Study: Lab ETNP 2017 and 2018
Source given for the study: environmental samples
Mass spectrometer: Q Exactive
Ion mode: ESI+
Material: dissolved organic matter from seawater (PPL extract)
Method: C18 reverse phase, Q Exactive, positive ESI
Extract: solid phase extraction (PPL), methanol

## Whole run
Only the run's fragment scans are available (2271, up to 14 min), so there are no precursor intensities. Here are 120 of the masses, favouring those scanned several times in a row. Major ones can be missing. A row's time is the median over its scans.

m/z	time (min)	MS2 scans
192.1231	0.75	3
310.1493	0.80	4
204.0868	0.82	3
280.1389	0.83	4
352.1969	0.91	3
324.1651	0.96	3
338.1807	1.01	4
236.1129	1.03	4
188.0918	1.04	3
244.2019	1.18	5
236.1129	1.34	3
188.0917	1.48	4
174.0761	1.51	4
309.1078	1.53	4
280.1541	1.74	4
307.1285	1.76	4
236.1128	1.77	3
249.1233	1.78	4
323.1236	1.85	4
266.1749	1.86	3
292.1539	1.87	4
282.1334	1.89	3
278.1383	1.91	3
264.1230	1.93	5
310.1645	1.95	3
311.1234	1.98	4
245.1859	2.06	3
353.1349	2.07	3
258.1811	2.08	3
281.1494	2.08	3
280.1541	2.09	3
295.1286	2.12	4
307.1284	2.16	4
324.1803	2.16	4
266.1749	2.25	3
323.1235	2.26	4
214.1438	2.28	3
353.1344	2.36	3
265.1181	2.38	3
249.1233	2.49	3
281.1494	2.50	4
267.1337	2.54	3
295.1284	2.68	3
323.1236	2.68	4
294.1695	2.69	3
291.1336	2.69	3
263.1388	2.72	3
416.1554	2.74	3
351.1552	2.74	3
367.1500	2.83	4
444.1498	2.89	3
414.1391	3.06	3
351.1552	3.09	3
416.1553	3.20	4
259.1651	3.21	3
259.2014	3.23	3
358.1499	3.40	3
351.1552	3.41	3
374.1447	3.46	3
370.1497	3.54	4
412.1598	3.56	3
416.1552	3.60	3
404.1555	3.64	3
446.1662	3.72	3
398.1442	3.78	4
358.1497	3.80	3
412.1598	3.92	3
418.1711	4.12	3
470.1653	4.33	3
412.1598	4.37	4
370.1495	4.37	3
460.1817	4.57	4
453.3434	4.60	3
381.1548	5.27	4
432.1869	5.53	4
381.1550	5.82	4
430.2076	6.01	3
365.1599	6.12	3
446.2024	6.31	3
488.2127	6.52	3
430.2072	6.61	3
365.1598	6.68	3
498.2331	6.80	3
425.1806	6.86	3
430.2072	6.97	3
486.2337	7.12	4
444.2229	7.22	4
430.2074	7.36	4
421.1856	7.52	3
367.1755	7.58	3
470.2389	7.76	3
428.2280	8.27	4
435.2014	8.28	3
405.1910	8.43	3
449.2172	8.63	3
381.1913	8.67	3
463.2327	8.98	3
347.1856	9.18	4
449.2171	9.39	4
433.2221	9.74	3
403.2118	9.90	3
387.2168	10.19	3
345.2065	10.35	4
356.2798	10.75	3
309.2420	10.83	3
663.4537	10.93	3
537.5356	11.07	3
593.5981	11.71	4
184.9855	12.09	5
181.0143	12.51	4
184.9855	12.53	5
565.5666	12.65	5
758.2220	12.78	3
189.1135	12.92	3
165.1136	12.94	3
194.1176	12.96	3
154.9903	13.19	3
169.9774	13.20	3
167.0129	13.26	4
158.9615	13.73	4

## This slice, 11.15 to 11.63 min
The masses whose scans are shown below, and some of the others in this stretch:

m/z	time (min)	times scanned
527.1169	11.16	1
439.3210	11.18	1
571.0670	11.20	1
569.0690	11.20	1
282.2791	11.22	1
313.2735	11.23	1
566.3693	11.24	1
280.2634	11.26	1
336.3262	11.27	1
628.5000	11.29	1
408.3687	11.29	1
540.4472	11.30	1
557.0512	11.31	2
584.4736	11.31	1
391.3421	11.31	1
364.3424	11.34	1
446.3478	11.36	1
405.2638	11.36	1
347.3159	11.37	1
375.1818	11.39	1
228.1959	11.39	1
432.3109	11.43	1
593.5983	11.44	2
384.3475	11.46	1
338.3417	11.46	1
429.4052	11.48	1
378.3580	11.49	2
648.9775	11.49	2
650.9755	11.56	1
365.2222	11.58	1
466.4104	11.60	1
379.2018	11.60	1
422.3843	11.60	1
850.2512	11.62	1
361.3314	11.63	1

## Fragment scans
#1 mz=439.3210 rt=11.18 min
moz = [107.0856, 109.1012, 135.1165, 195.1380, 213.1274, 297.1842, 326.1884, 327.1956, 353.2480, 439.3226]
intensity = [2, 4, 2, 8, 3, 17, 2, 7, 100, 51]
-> The ion is C29H43O3+. (p = 0.97)

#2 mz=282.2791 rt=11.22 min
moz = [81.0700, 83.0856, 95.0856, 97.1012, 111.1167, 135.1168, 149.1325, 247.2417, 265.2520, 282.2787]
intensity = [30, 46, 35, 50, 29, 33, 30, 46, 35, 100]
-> Fragments: 247.2417 C18H31+, 97.1012 C7H13+. The ion is C18H36NO+. (p = 1.00) Likely class: Fatty Acyls.

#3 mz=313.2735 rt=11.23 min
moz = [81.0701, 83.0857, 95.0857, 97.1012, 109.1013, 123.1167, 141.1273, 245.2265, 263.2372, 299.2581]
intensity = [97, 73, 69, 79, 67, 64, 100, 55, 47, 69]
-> Assigned product ions: 141.1273 C9H17O+, 97.1012 C7H13+, 81.0701 C6H9+. The ion is C19H37O3+. (p = 0.99) Likely class: Fatty Acyls.

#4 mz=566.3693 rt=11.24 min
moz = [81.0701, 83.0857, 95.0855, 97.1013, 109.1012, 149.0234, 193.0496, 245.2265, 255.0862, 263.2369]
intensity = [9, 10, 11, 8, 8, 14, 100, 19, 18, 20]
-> Ion C31H52NO8+, likely [M+NH4]+ of C31H48O8; structure open. (p = 0.98)

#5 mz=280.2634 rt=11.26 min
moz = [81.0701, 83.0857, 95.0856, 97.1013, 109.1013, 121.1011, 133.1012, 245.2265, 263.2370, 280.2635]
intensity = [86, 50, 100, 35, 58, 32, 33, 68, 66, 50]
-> Fragment formulas: 263.2370 C18H31O+, 245.2265 C18H29+, 109.1013 C8H13+, 95.0856 C7H11+, 83.0857 C6H11+, 81.0701 C6H9+. The ion is C18H34NO+. (p = 0.99) Likely class: Fatty Acyls.

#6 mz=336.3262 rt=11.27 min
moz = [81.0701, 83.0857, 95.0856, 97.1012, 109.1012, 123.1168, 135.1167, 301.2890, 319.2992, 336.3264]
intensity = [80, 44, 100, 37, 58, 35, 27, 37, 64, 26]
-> Assigned ions: 95.0856 C7H11+, 81.0701 C6H9+. Ion C22H42NO+, likely [M+H]+ of C22H41NO; structure open. (p = 0.95)

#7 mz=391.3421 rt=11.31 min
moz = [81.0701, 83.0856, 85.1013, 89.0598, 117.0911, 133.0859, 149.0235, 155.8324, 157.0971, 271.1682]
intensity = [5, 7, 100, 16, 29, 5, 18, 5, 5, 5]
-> Ion C22H47O5+, likely [M+H]+ of C22H46O5; structure open. (p = 0.95) Likely class: Organooxygen compounds.

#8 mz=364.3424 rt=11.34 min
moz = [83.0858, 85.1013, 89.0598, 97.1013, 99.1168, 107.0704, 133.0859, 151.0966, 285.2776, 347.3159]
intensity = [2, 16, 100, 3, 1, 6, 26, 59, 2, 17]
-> Losses from the precursor: NH3 to 347.3159. Tentatively 2-[2-(2-tetradecoxyethoxy)ethoxy]ethanol, CCCCCCCCCCCCCCOCCOCCOCCO or a related isomer (C20H42O4, [M+NH4]+). (p = 0.61) Likely class: Organooxygen compounds.

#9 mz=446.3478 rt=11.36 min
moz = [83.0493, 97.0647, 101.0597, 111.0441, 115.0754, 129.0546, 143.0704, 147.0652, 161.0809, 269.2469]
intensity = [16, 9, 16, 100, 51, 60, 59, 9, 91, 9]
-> Assigned product ions: 161.0809 C7H13O4+, 111.0441 C6H7O2+. Ion C24H48NO6+, likely [M+NH4]+ of C24H44O6; structure open. (p = 0.99) Likely class: Fatty Acyls.

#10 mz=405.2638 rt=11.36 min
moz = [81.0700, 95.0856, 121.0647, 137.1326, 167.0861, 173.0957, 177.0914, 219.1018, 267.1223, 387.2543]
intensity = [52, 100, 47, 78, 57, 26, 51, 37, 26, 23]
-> The ion is C24H37O5+. (p = 0.99)

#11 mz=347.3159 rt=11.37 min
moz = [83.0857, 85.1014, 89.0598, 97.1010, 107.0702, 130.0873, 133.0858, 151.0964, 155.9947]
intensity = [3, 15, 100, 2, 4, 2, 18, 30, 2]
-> Elutes with scan 8, and the two masses fit one molecule, C20H42O4, as [M+NH4]+ there and [M+H]+ here. That would make the ion C20H43O4+.

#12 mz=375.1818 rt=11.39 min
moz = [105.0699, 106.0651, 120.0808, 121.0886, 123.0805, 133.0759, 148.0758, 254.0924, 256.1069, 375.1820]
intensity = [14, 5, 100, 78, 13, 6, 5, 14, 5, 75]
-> Ion C22H23N4O2+, likely [M+H]+ of C22H22N4O2; structure open. (p = 0.95).
Possible structures for C22H22N4O2 [M+H]+ (probability):
4,6-bis[(2,4-dimethylphenyl)diazenyl]benzene-1,3-diol, Cc1ccc(N=Nc2cc(N=Nc3ccc(C)cc3C)c(O)cc2O)c(C)c1 (0.10)
Cc1ccc(NN=c2ccc(=O)c(=NNc3ccc(C)cc3C)c2=O)c(C)c1 (0.10)
something else (0.80)

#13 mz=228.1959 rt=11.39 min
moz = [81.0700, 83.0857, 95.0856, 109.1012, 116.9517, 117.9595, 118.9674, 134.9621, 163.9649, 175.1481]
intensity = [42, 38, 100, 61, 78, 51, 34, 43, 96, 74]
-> Assigned ions: 175.1481 C13H19+, 95.0856 C7H11+. The ion is C13H26NO2+. (p = 0.99)

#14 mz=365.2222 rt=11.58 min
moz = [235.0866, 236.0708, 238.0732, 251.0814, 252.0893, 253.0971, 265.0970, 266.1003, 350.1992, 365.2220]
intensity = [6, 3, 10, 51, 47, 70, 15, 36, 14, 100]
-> Ion C23H29N2O2+, likely [M+H]+ of C23H28N2O2; structure open. (p = 0.98). Likely class: Anthracenes.
Possible structures for C23H28N2O2 [M+H]+ (probability):
1-(methylamino)-4-(octylamino)anthracene-9,10-dione, CCCCCCCCNc1ccc(NC)c2c1C(=O)c1ccccc1C2=O (0.47)
1-(2-ethylhexylamino)-4-(methylamino)anthracene-9,10-dione, CCCCC(CC)CNc1ccc(NC)c2c1C(=O)c1ccccc1C2=O (0.18)
something else (0.35)

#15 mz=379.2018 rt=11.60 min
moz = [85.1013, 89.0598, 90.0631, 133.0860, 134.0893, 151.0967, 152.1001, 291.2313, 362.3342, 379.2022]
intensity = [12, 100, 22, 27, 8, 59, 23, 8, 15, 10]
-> Best ion formula, uncertain: C23H27N2O3+. (p = 0.71)

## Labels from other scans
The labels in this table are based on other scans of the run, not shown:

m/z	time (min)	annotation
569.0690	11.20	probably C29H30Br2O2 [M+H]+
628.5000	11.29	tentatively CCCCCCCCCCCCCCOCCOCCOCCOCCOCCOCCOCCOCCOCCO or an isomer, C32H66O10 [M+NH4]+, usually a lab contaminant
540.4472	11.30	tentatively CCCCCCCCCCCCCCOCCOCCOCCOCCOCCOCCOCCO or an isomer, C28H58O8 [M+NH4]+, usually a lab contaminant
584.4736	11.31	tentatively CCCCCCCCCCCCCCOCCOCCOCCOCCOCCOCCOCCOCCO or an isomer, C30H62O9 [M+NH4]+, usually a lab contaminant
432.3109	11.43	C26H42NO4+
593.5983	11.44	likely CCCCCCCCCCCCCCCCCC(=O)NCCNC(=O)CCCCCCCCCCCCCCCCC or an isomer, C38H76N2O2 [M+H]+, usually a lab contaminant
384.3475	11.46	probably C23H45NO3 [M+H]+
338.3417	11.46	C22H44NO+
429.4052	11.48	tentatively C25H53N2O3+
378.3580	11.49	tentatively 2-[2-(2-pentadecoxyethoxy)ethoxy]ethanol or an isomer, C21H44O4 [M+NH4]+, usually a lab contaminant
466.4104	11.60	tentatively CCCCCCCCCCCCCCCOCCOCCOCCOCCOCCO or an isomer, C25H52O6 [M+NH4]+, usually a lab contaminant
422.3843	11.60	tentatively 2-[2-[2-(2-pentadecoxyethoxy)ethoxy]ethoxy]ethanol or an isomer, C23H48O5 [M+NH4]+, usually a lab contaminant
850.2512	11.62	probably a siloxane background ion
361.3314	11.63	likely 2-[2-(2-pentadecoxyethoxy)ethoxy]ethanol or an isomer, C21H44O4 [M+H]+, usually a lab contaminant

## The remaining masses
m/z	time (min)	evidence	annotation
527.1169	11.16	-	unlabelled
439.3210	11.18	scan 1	C29H43O3+
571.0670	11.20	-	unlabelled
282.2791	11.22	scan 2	C18H36NO+
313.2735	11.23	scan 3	C19H37O3+
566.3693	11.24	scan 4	probably C31H48O8 [M+NH4]+
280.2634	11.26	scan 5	C18H34NO+
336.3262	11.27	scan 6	probably C22H41NO [M+H]+
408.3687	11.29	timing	probably [M+NH4]+ of the molecule that gives 391.3421 (C22H46O5)
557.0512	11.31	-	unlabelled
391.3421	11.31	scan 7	probably C22H46O5 [M+H]+
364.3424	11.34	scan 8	tentatively 2-[2-(2-tetradecoxyethoxy)ethoxy]ethanol or an isomer, C20H42O4 [M+NH4]+, usually a lab contaminant
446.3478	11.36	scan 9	probably C24H44O6 [M+NH4]+
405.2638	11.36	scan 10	C24H37O5+
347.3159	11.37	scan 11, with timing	probably [M+H]+ of the molecule that gives 364.3424 (tentatively 2-[2-(2-tetradecoxyethoxy)ethoxy]ethanol or an isomer), usually a lab contaminant
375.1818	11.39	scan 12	probably C22H22N4O2 [M+H]+
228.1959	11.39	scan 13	C13H26NO2+
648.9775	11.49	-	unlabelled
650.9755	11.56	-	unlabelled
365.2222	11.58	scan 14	probably C23H28N2O2 [M+H]+
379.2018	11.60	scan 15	tentatively C23H27N2O3+

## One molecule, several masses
- At 11.31 min, 2 masses probably come from one molecule, C22H46O5: 391.3421 [M+H]+ and 408.3687 [M+NH4]+.
- At 11.34 min, 2 masses probably come from one molecule, tentatively 2-[2-(2-tetradecoxyethoxy)ethoxy]ethanol or an isomer (C20H42O4), usually a lab contaminant: 364.3424 [M+NH4]+ and 347.3159 [M+H]+.